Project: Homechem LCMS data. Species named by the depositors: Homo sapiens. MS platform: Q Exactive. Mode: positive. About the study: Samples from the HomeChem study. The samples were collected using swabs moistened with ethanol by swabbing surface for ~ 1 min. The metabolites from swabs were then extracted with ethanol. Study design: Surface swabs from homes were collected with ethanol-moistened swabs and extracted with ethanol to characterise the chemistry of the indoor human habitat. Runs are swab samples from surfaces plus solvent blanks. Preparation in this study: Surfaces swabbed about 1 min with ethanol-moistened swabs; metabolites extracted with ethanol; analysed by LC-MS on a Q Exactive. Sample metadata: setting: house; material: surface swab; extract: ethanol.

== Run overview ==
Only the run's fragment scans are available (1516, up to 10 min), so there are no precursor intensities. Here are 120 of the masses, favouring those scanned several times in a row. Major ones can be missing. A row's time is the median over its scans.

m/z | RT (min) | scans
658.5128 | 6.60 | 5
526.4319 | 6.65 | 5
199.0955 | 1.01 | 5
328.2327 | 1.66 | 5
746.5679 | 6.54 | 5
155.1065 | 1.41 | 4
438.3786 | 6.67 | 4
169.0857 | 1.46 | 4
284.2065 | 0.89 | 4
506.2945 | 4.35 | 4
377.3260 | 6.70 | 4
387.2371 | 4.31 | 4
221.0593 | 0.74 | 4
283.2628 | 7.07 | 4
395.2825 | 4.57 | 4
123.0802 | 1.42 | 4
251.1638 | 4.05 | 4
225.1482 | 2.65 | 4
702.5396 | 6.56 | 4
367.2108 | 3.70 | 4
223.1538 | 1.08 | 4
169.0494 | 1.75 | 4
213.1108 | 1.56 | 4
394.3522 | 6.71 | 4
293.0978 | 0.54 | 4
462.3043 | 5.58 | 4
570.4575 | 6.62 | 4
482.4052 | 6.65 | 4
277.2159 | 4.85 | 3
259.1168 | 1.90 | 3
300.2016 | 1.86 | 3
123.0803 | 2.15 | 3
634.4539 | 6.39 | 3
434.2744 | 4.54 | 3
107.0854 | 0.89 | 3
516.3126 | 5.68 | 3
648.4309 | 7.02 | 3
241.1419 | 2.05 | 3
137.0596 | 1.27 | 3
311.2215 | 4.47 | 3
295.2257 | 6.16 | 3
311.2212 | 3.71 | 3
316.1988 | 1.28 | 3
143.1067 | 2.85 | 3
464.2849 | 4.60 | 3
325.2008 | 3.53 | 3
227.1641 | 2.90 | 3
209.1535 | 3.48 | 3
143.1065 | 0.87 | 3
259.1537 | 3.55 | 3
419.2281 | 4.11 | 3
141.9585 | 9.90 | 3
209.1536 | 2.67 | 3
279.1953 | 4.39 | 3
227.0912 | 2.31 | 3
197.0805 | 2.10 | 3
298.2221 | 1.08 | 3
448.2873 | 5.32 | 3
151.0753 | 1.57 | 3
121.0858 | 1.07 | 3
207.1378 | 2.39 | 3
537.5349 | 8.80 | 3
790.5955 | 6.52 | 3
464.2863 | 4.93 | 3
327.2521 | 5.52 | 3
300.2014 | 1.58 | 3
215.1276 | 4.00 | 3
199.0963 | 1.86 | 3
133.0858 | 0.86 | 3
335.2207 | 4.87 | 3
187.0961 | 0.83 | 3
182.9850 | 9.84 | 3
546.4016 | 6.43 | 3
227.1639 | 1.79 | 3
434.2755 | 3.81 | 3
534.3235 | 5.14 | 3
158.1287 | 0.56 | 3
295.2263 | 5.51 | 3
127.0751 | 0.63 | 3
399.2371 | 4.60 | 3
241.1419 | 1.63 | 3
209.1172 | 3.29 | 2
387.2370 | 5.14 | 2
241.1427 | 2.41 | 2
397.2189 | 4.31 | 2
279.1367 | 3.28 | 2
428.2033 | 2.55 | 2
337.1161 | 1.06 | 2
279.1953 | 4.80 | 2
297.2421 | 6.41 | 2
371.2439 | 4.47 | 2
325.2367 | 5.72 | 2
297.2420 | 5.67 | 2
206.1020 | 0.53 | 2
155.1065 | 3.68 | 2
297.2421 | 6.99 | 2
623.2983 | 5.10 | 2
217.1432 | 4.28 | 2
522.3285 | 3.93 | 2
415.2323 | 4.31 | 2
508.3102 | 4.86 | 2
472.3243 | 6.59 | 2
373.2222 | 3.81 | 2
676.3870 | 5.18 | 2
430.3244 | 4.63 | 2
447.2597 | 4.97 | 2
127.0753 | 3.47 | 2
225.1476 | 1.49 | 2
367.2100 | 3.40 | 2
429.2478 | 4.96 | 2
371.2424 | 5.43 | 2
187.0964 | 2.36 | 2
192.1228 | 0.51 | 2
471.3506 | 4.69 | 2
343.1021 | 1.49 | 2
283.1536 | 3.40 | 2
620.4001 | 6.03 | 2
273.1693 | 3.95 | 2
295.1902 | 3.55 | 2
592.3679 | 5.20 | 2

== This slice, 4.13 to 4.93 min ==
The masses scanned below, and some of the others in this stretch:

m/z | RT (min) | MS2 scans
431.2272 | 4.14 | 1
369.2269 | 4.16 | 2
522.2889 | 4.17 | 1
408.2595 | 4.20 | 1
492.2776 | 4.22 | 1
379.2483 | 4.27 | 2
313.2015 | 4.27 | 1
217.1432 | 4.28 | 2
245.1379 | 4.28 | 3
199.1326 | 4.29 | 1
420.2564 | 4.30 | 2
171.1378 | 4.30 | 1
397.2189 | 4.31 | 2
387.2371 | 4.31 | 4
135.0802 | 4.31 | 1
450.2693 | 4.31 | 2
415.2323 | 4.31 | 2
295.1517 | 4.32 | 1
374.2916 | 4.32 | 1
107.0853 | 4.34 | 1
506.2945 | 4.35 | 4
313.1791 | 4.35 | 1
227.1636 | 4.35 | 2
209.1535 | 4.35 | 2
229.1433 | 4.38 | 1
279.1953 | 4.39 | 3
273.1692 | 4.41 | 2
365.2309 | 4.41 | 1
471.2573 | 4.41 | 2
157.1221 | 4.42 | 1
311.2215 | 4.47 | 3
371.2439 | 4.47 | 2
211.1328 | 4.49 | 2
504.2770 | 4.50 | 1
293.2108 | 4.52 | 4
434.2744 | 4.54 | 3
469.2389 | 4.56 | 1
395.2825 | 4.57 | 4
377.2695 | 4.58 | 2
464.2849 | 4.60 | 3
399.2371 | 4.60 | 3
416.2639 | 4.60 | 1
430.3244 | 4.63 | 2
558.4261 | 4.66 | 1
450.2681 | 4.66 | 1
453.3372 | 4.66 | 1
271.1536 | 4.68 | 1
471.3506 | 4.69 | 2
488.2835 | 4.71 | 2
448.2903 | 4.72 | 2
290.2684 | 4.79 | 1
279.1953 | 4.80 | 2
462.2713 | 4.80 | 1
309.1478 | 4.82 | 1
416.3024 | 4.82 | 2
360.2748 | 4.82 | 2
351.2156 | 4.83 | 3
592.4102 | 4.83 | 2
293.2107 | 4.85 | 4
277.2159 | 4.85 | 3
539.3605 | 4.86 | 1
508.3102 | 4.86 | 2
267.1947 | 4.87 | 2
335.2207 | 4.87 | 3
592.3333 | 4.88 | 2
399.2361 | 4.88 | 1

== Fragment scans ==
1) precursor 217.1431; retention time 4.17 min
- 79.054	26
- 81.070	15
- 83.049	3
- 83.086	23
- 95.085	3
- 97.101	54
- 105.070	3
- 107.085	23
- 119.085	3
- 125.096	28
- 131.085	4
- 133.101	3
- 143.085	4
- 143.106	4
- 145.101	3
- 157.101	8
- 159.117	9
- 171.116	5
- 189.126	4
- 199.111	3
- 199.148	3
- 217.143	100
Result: The ion is C11H21O4+. Possibly formed in the source. (p = 1.00).
Fragment ions:
79.054 = C6H7+
81.070 = C6H9+
83.049 = C5H7O+
83.086 = C6H11+
95.085 = C7H11+
97.101 = C7H13+
105.070 = C8H9+
107.085 = C8H11+
119.085 = C9H11+
131.085 = C10H11+
133.101 = C10H13+
143.106 = C8H15O2+ (C3H6O2 lost)
145.101 = C11H13+
217.143 = C11H21O4+ precursor

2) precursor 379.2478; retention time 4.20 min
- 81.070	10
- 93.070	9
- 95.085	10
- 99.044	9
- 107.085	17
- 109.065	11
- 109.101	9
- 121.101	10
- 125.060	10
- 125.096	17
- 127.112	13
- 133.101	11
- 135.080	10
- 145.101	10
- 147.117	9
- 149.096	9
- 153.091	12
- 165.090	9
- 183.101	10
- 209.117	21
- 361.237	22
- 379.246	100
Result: Best ion formula, uncertain: C22H35O5+. (p = 0.81).
Fragment ions:
81.070 = C6H9+
93.070 = C7H9+
95.085 = C7H11+
99.044 = C5H7O2+
107.085 = C8H11+
109.065 = C7H9O+
109.101 = C8H13+
121.101 = C9H13+
125.060 = C7H9O2+
127.112 = C8H15O+
133.101 = C10H13+
145.101 = C11H13+
147.117 = C11H15+
149.096 = C10H13O+
153.091 = C9H13O2+
165.090 = C10H13O2+
183.101 = C10H15O3+
209.117 = C12H17O3+
361.237 = C22H33O4+ (H2O lost)
379.246 = C22H35O5+ precursor

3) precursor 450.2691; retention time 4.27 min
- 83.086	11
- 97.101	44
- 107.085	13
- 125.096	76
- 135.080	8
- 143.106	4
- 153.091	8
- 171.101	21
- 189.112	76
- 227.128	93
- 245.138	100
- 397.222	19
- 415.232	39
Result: Best ion formula, uncertain: C21H40NO9+.
Fragment ions:
83.086 = C6H11+
97.101 = C7H13+
107.085 = C8H11+
143.106 = C8H15O2+
153.091 = C9H13O2+
171.101 = C9H15O3+
189.112 = C9H17O4+
227.128 = C12H19O4+
245.138 = C12H21O5+
397.222 = C21H33O7+ (2 H2O + NH3 lost)
415.232 = C21H35O8+ (H2O + NH3 lost)

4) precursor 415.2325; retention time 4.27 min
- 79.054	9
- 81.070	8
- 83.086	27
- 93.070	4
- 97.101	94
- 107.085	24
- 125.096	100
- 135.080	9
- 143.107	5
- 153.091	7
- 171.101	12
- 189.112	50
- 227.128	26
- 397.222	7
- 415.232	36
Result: The ion is C21H35O8+. (p = 0.94).
Fragment ions:
79.054 = C6H7+
81.070 = C6H9+
83.086 = C6H11+
93.070 = C7H9+
97.101 = C7H13+
107.085 = C8H11+
143.107 = C8H15O2+
153.091 = C9H13O2+
171.101 = C9H15O3+
189.112 = C9H17O4+
227.128 = C12H19O4+
397.222 = C21H33O7+ (H2O lost)
415.232 = C21H35O8+ precursor

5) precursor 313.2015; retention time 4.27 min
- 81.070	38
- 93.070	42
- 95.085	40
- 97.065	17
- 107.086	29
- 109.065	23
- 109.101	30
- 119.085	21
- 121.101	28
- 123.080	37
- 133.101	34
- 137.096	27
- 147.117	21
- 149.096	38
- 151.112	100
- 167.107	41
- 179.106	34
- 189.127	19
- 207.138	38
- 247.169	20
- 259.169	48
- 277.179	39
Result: The ion is C17H29O5+. (p = 0.97).
Fragment ions:
81.070 = C6H9+
93.070 = C7H9+
95.085 = C7H11+
97.065 = C6H9O+
107.086 = C8H11+
109.065 = C7H9O+
109.101 = C8H13+
119.085 = C9H11+
121.101 = C9H13+
123.080 = C8H11O+
133.101 = C10H13+
137.096 = C9H13O+
147.117 = C11H15+
149.096 = C10H13O+
151.112 = C10H15O+
167.107 = C10H15O2+
179.106 = C11H15O2+
207.138 = C13H19O2+
247.169 = C16H23O2+
259.169 = C17H23O2+ (3 H2O lost)
277.179 = C17H25O3+ (2 H2O lost)

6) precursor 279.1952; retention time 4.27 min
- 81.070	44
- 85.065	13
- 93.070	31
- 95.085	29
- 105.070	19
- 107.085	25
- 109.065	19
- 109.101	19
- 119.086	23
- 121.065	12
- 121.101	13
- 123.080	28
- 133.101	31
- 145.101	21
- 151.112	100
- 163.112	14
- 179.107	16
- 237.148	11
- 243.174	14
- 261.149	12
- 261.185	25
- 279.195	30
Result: The ion is C17H27O3+. (p = 1.00).
Fragment ions:
81.070 = C6H9+
85.065 = C5H9O+
93.070 = C7H9+
95.085 = C7H11+
105.070 = C8H9+
107.085 = C8H11+
109.065 = C7H9O+
109.101 = C8H13+
119.086 = C9H11+
121.065 = C8H9O+
121.101 = C9H13+
123.080 = C8H11O+
133.101 = C10H13+
145.101 = C11H13+
151.112 = C10H15O+
163.112 = C11H15O+
179.107 = C11H15O2+
237.148 = C14H21O3+ (C3H6 lost)
243.174 = C17H23O+ (2 H2O lost)
261.185 = C17H25O2+ (H2O lost)
279.195 = C17H27O3+ precursor

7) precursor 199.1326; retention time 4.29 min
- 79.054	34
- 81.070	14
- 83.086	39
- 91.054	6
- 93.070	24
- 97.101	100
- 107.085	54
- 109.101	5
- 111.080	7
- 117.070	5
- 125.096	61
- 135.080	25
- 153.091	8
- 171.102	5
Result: The ion is C11H19O3+. (p = 1.00).
Fragment ions:
79.054 = C6H7+
81.070 = C6H9+
83.086 = C6H11+
91.054 = C7H7+
93.070 = C7H9+
97.101 = C7H13+
107.085 = C8H11+ (C3H8O3 lost)
109.101 = C8H13+ (C3H6O3 lost)
111.080 = C7H11O+ (C4H8O2 lost)
117.070 = C9H9+
153.091 = C9H13O2+ (C2H6O lost)
171.102 = C9H15O3+ (C2H4 lost)

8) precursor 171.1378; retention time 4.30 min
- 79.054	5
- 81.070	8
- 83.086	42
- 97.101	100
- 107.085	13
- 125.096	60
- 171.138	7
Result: The ion is C10H19O2+. (p = 1.00). Class: Fatty Acyls.
Fragment ions:
79.054 = C6H7+
81.070 = C6H9+ (C4H10O2 lost)
83.086 = C6H11+ (C4H8O2 lost)
97.101 = C7H13+ (C3H6O2 lost)
107.085 = C8H11+
171.138 = C10H19O2+ precursor

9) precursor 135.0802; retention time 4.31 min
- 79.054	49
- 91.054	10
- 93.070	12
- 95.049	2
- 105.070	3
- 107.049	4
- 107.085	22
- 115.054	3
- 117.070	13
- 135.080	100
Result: The ion is C9H11O+. (p = 1.00).
Fragment ions:
79.054 = C6H7+ (C3H4O lost)
91.054 = C7H7+ (C2H4O lost)
93.070 = C7H9+ (C2H2O lost)
95.049 = C6H7O+ (C3H4 lost)
105.070 = C8H9+ (CH2O lost)
107.049 = C7H7O+ (C2H4 lost)
107.085 = C8H11+ (CO lost)
117.070 = C9H9+ (H2O lost)

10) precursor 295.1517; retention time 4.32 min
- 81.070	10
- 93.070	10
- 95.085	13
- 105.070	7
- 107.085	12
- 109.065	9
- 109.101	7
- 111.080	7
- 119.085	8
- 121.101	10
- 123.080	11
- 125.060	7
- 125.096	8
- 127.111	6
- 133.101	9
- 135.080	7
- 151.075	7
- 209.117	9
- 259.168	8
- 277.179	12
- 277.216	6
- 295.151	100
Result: The ion is C14H24NaO5+. This ion alone may not settle the call. (p = 0.96).
Fragment ions:
81.070 = C6H9+
93.070 = C7H9+
95.085 = C7H11+
105.070 = C8H9+
107.085 = C8H11+
109.065 = C7H9O+
109.101 = C8H13+
111.080 = C7H11O+
119.085 = C9H11+
121.101 = C9H13+
123.080 = C8H11O+
125.060 = C7H9O2+
127.111 = C8H15O+
133.101 = C10H13+
151.075 = C9H11O2+
209.117 = C12H17O3+
295.151 = C14H24NaO5+ precursor

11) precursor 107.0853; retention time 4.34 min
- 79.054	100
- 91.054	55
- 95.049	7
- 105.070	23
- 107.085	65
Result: The ion is C8H11+. (p = 1.00).
Fragment ions:
79.054 = C6H7+ (C2H4 lost)
91.054 = C7H7+ (CH4 lost)
107.085 = C8H11+ precursor

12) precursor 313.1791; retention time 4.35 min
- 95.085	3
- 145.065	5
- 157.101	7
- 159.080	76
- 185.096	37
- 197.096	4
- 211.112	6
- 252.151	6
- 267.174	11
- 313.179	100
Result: The ion is C20H25O3+. (p = 1.00). Class: Prenol lipids.
Fragment ions:
95.085 = C7H11+
145.065 = C10H9O+
157.101 = C12H13+
159.080 = C11H11O+
185.096 = C13H13O+
197.096 = C14H13O+
211.112 = C15H15O+
267.174 = C19H23O+ (CH2O2 lost)
313.179 = C20H25O3+ precursor

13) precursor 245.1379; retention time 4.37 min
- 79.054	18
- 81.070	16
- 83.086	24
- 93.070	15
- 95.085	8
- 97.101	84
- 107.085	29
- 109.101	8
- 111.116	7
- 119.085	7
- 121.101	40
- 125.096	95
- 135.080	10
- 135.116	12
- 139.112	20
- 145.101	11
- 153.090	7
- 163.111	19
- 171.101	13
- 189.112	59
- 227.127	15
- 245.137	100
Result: The ion is C12H21O5+. This ion alone may not settle the call. (p = 0.97).
Fragment ions:
79.054 = C6H7+
81.070 = C6H9+
83.086 = C6H11+
93.070 = C7H9+
95.085 = C7H11+
97.101 = C7H13+
107.085 = C8H11+
109.101 = C8H13+
111.116 = C8H15+
119.085 = C9H11+
121.101 = C9H13+
135.116 = C10H15+
139.112 = C9H15O+
145.101 = C11H13+
153.090 = C9H13O2+ (C3H8O3 lost)
163.111 = C11H15O+
171.101 = C9H15O3+ (C3H6O2 lost)
189.112 = C9H17O4+ (C3H4O lost)
227.127 = C12H19O4+ (H2O lost)
245.137 = C12H21O5+ precursor

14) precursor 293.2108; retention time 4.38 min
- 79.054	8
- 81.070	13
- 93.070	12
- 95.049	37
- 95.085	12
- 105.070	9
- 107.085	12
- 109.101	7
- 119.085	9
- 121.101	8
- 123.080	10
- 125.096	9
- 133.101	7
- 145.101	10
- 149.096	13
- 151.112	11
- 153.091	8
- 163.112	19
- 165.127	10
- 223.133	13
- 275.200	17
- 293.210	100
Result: The ion is C18H29O3+. (p = 1.00).
Fragment ions:
79.054 = C6H7+
81.070 = C6H9+
93.070 = C7H9+
95.049 = C6H7O+
95.085 = C7H11+
105.070 = C8H9+
107.085 = C8H11+
109.101 = C8H13+
119.085 = C9H11+
121.101 = C9H13+
123.080 = C8H11O+
133.101 = C10H13+
145.101 = C11H13+
149.096 = C10H13O+
151.112 = C10H15O+
153.091 = C9H13O2+
163.112 = C11H15O+
165.127 = C11H17O+
223.133 = C13H19O3+ (C5H10 lost)
275.200 = C18H27O2+ (H2O lost)
293.210 = C18H29O3+ precursor

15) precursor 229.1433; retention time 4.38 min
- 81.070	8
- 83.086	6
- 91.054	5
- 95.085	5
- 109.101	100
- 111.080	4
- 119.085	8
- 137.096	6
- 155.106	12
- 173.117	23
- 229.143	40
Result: The ion is C12H21O4+. (p = 1.00).
Fragment ions:
81.070 = C6H9+
83.086 = C6H11+
91.054 = C7H7+
95.085 = C7H11+
109.101 = C8H13+
111.080 = C7H11O+
119.085 = C9H11+
137.096 = C9H13O+ (C3H8O3 lost)
155.106 = C9H15O2+ (C3H6O2 lost)
173.117 = C9H17O3+ (C3H4O lost)
229.143 = C12H21O4+ precursor

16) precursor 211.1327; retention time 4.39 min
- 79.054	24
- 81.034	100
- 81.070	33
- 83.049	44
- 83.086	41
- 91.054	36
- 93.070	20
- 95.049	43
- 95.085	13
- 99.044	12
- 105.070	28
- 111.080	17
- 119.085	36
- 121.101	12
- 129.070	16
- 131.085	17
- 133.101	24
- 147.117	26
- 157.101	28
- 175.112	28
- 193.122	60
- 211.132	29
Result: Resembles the [M+H-H2O]+ spectrum of Brassylic acid (O=C(O)CCCCCCCCCCCC(=O)O, m/z 227.1642); the precursor differs by -CH4. Ion formula C12H19O3+. The formula is firmer than the structure.
Fragment ions:
79.054 = C6H7+
81.034 = C5H5O+
81.070 = C6H9+
83.049 = C5H7O+
83.086 = C6H11+
91.054 = C7H7+
93.070 = C7H9+
95.049 = C6H7O+
95.085 = C7H11+
99.044 = C5H7O2+
105.070 = C8H9+
111.080 = C7H11O+
119.085 = C9H11+ (C3H8O3 lost)
121.101 = C9H13+ (C3H6O3 lost)
129.070 = C10H9+
131.085 = C10H11+
133.101 = C10H13+ (C2H6O3 lost)
147.117 = C11H15+ (CH2O2 + H2O lost)
157.101 = C12H13+ (3 H2O lost)
175.112 = C12H15O+ (2 H2O lost)
193.122 = C12H17O2+ (H2O lost)
211.132 = C12H19O3+ precursor

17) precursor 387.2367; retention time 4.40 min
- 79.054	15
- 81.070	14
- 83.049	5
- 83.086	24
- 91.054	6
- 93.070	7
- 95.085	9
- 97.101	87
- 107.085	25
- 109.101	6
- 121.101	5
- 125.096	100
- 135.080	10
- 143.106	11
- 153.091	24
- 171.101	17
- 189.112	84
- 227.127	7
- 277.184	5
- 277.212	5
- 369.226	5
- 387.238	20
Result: The ion is C20H35O7+. (p = 0.97).
Fragment ions:
79.054 = C6H7+
81.070 = C6H9+
83.049 = C5H7O+
83.086 = C6H11+
91.054 = C7H7+
93.070 = C7H9+
95.085 = C7H11+
97.101 = C7H13+
107.085 = C8H11+
109.101 = C8H13+
121.101 = C9H13+
143.106 = C8H15O2+
153.091 = C9H13O2+
171.101 = C9H15O3+
189.112 = C9H17O4+
227.127 = C12H19O4+
369.226 = C20H33O6+ (H2O lost)
387.238 = C20H35O7+ precursor

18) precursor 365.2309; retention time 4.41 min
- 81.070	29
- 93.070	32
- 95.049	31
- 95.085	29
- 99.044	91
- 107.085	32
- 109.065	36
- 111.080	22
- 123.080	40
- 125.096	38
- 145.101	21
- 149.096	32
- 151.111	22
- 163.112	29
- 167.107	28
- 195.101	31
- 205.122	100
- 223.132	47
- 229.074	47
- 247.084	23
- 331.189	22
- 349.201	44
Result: The ion is C21H33O5+. (p = 1.00).
Fragment ions:
81.070 = C6H9+
93.070 = C7H9+
95.049 = C6H7O+
95.085 = C7H11+
99.044 = C5H7O2+
107.085 = C8H11+
109.065 = C7H9O+
111.080 = C7H11O+
123.080 = C8H11O+
145.101 = C11H13+
149.096 = C10H13O+
151.111 = C10H15O+
163.112 = C11H15O+
167.107 = C10H15O2+
195.101 = C11H15O3+
205.122 = C13H17O2+
223.132 = C13H19O3+
331.189 = C20H27O4+
349.201 = C20H29O5+ (CH4 lost)

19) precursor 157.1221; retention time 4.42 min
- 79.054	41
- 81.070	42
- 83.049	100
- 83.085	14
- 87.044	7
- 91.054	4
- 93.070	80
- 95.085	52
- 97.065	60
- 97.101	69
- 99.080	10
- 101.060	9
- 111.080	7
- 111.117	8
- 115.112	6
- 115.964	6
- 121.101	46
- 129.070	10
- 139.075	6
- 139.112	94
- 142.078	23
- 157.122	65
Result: C9H17O2+; most likely C9H16O2 as [M+H]+. No structure assigned. (p = 0.99). Class: Lactones.
Fragment ions:
79.054 = C6H7+
81.070 = C6H9+ (C3H8O2 lost)
83.049 = C5H7O+ (C4H10O lost)
83.085 = C6H11+ (C3H6O2 lost)
87.044 = C4H7O2+ (C5H10 lost)
91.054 = C7H7+
93.070 = C7H9+
95.085 = C7H11+ (C2H6O2 lost)
97.065 = C6H9O+ (C3H8O lost)
97.101 = C7H13+ (C2H4O2 lost)
99.080 = C6H11O+ (C3H6O lost)
101.060 = C5H9O2+ (C4H8 lost)
111.080 = C7H11O+ (C2H6O lost)
111.117 = C8H15+ (CH2O2 lost)
115.112 = C7H15O+ (C2H2O lost)
121.101 = C9H13+ (2 H2O lost)
139.112 = C9H15O+ (H2O lost)
157.122 = C9H17O2+ precursor
Ranked candidates for C9H16O2 [M+H]+:
Delta-nonalactone, CCCCC1CCCC(=O)O1: 0.42
-Nonanolactone, CCCCCC1CCC(=O)O1: 0.08
4-Oxononanal, CCCCCC(=O)CCC=O: 0.03
none of these: 0.47

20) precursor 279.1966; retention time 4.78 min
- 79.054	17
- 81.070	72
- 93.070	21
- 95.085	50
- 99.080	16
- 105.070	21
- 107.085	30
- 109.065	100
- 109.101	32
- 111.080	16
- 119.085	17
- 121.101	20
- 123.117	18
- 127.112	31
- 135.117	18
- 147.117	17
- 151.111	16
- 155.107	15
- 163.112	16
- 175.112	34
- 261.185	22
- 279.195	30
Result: Best ion formula, uncertain: C17H27O3+. (p = 0.80).
Fragment ions:
79.054 = C6H7+
81.070 = C6H9+
93.070 = C7H9+
95.085 = C7H11+
99.080 = C6H11O+
105.070 = C8H9+
107.085 = C8H11+
109.065 = C7H9O+
109.101 = C8H13+
111.080 = C7H11O+
119.085 = C9H11+
121.101 = C9H13+
123.117 = C9H15+
127.112 = C8H15O+
135.117 = C10H15+
147.117 = C11H15+
151.111 = C10H15O+
155.107 = C9H15O2+
163.112 = C11H15O+
175.112 = C12H15O+
261.185 = C17H25O2+ (H2O lost)
279.195 = C17H27O3+ precursor

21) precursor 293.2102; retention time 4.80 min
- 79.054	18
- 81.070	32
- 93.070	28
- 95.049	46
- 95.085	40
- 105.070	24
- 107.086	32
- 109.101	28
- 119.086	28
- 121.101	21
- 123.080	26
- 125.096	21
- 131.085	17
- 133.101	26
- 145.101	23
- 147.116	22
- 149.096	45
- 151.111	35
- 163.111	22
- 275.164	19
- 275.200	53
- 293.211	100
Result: The ion is C18H29O3+. (p = 1.00).
Fragment ions:
79.054 = C6H7+
81.070 = C6H9+
93.070 = C7H9+
95.049 = C6H7O+
95.085 = C7H11+
105.070 = C8H9+
107.086 = C8H11+
109.101 = C8H13+
119.086 = C9H11+
121.101 = C9H13+
123.080 = C8H11O+
131.085 = C10H11+
133.101 = C10H13+
145.101 = C11H13+
147.116 = C11H15+
149.096 = C10H13O+
151.111 = C10H15O+
163.111 = C11H15O+
275.200 = C18H27O2+ (H2O lost)
293.211 = C18H29O3+ precursor

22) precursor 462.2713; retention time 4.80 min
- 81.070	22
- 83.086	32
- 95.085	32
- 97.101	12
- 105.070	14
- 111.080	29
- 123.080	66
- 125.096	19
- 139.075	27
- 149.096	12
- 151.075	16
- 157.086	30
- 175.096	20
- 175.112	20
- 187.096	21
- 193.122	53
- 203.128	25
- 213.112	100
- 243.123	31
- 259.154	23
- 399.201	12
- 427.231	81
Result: By mass alone: 157.086 C8H13O3+, 149.096 C10H13O+, 123.080 C8H11O+, 111.080 C7H11O+, 105.070 C8H9+, 97.101 C7H13+, 95.085 C7H11+, 83.086 C6H11+, 81.070 C6H9+. Tentative formulas, best first: C22H40NO9+ 0.17. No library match.

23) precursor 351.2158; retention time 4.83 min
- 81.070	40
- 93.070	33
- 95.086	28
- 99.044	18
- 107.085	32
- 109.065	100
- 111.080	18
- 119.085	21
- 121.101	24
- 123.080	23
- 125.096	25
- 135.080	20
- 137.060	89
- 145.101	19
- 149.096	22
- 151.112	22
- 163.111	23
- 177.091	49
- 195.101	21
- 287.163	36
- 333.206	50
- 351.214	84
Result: The ion is C20H31O5+. (p = 1.00).
Fragment ions:
81.070 = C6H9+
93.070 = C7H9+
95.086 = C7H11+
99.044 = C5H7O2+
107.085 = C8H11+
109.065 = C7H9O+
111.080 = C7H11O+
119.085 = C9H11+
121.101 = C9H13+
123.080 = C8H11O+
137.060 = C8H9O2+
145.101 = C11H13+
149.096 = C10H13O+
151.112 = C10H15O+
163.111 = C11H15O+
177.091 = C11H13O2+
195.101 = C11H15O3+
287.163 = C18H23O3+
333.206 = C20H29O4+ (H2O lost)
351.214 = C20H31O5+ precursor

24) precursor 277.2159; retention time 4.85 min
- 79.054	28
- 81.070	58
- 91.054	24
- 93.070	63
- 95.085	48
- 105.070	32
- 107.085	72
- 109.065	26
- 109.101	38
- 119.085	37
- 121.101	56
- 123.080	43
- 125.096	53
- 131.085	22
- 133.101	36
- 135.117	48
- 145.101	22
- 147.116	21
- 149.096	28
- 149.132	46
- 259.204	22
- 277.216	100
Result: The ion is C18H29O2+. (p = 1.00).
Fragment ions:
79.054 = C6H7+
81.070 = C6H9+
91.054 = C7H7+
93.070 = C7H9+
95.085 = C7H11+
105.070 = C8H9+
107.085 = C8H11+
109.065 = C7H9O+
109.101 = C8H13+
119.085 = C9H11+
121.101 = C9H13+
123.080 = C8H11O+
131.085 = C10H11+
133.101 = C10H13+
135.117 = C10H15+
145.101 = C11H13+
147.116 = C11H15+
149.096 = C10H13O+
149.132 = C11H17+
259.204 = C18H27O+ (H2O lost)
277.216 = C18H29O2+ precursor

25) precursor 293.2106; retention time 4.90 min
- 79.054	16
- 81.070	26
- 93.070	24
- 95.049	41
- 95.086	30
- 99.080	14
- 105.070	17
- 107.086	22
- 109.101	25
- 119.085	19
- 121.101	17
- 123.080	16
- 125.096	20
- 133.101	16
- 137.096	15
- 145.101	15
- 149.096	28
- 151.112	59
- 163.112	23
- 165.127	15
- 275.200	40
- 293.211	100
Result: The ion is C18H29O3+. (p = 1.00).
Fragment ions:
79.054 = C6H7+
81.070 = C6H9+
93.070 = C7H9+
95.049 = C6H7O+
95.086 = C7H11+
99.080 = C6H11O+
105.070 = C8H9+
107.086 = C8H11+
109.101 = C8H13+
119.085 = C9H11+
121.101 = C9H13+
123.080 = C8H11O+
133.101 = C10H13+
137.096 = C9H13O+
145.101 = C11H13+
149.096 = C10H13O+
151.112 = C10H15O+
163.112 = C11H15O+
165.127 = C11H17O+
275.200 = C18H27O2+ (H2O lost)
293.211 = C18H29O3+ precursor

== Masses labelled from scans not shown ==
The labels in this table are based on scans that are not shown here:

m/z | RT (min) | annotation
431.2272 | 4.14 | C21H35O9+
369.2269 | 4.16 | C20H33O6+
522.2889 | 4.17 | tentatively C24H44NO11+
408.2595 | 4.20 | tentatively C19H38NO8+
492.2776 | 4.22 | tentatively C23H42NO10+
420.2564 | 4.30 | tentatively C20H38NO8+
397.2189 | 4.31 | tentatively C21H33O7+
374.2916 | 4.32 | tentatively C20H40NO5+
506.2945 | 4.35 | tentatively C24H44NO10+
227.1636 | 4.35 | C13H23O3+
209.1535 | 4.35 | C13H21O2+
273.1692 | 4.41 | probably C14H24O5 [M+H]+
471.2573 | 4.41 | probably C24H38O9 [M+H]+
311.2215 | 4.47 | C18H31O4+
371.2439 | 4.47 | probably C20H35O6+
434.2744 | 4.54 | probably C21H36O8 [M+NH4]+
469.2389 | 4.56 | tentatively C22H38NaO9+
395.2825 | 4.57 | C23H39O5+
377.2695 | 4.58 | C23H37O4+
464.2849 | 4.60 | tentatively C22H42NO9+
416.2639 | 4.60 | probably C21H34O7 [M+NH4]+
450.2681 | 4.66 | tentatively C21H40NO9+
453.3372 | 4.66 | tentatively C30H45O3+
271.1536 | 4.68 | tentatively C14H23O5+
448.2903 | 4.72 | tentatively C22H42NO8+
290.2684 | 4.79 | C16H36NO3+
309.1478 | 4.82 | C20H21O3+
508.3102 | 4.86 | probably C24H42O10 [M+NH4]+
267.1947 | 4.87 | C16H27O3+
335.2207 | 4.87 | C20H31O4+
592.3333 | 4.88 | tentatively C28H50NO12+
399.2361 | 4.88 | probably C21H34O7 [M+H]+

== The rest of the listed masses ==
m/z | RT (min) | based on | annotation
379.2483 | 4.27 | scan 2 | tentatively C22H35O5+
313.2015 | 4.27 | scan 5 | C17H29O5+
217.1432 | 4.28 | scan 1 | C11H21O4+
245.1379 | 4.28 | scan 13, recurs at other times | probably C12H21O5+ (perhaps background, or a peak's tail)
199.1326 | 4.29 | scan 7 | C11H19O3+
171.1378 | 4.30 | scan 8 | C10H19O2+
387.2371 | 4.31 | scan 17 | C20H35O7+
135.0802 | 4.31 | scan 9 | C9H11O+
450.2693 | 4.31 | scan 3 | tentatively C21H40NO9+
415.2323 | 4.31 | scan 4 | C21H35O8+
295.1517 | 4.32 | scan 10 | probably C14H24NaO5+
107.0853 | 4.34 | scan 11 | C8H11+
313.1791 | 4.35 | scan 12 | C20H25O3+
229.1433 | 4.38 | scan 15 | C12H21O4+
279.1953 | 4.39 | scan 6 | C17H27O3+
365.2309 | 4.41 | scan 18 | C21H33O5+
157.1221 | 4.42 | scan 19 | probably C9H16O2 [M+H]+
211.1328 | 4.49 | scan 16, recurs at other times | C12H19O3+ (perhaps background, or a peak's tail)
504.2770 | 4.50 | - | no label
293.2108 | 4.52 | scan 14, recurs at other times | C18H29O3+ (perhaps background, or a peak's tail)
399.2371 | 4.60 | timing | probably [M+H-H2O]+ of the molecule that gives 434.2744 (C21H36O8)
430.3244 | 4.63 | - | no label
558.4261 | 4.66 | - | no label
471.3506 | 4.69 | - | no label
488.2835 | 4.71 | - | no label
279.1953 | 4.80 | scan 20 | tentatively C17H27O3+
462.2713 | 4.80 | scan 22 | no label
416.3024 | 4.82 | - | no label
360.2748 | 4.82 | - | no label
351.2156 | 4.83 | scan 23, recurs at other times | C20H31O5+ (perhaps background, or a peak's tail)
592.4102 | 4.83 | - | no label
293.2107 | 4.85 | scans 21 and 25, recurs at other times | C18H29O3+ (perhaps background, or a peak's tail)
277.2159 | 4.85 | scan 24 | C18H29O2+
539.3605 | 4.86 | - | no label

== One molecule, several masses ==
- At 4.54 min, 2 masses probably come from one molecule, C21H36O8: 434.2744 [M+NH4]+ and 399.2371 [M+H-H2O]+.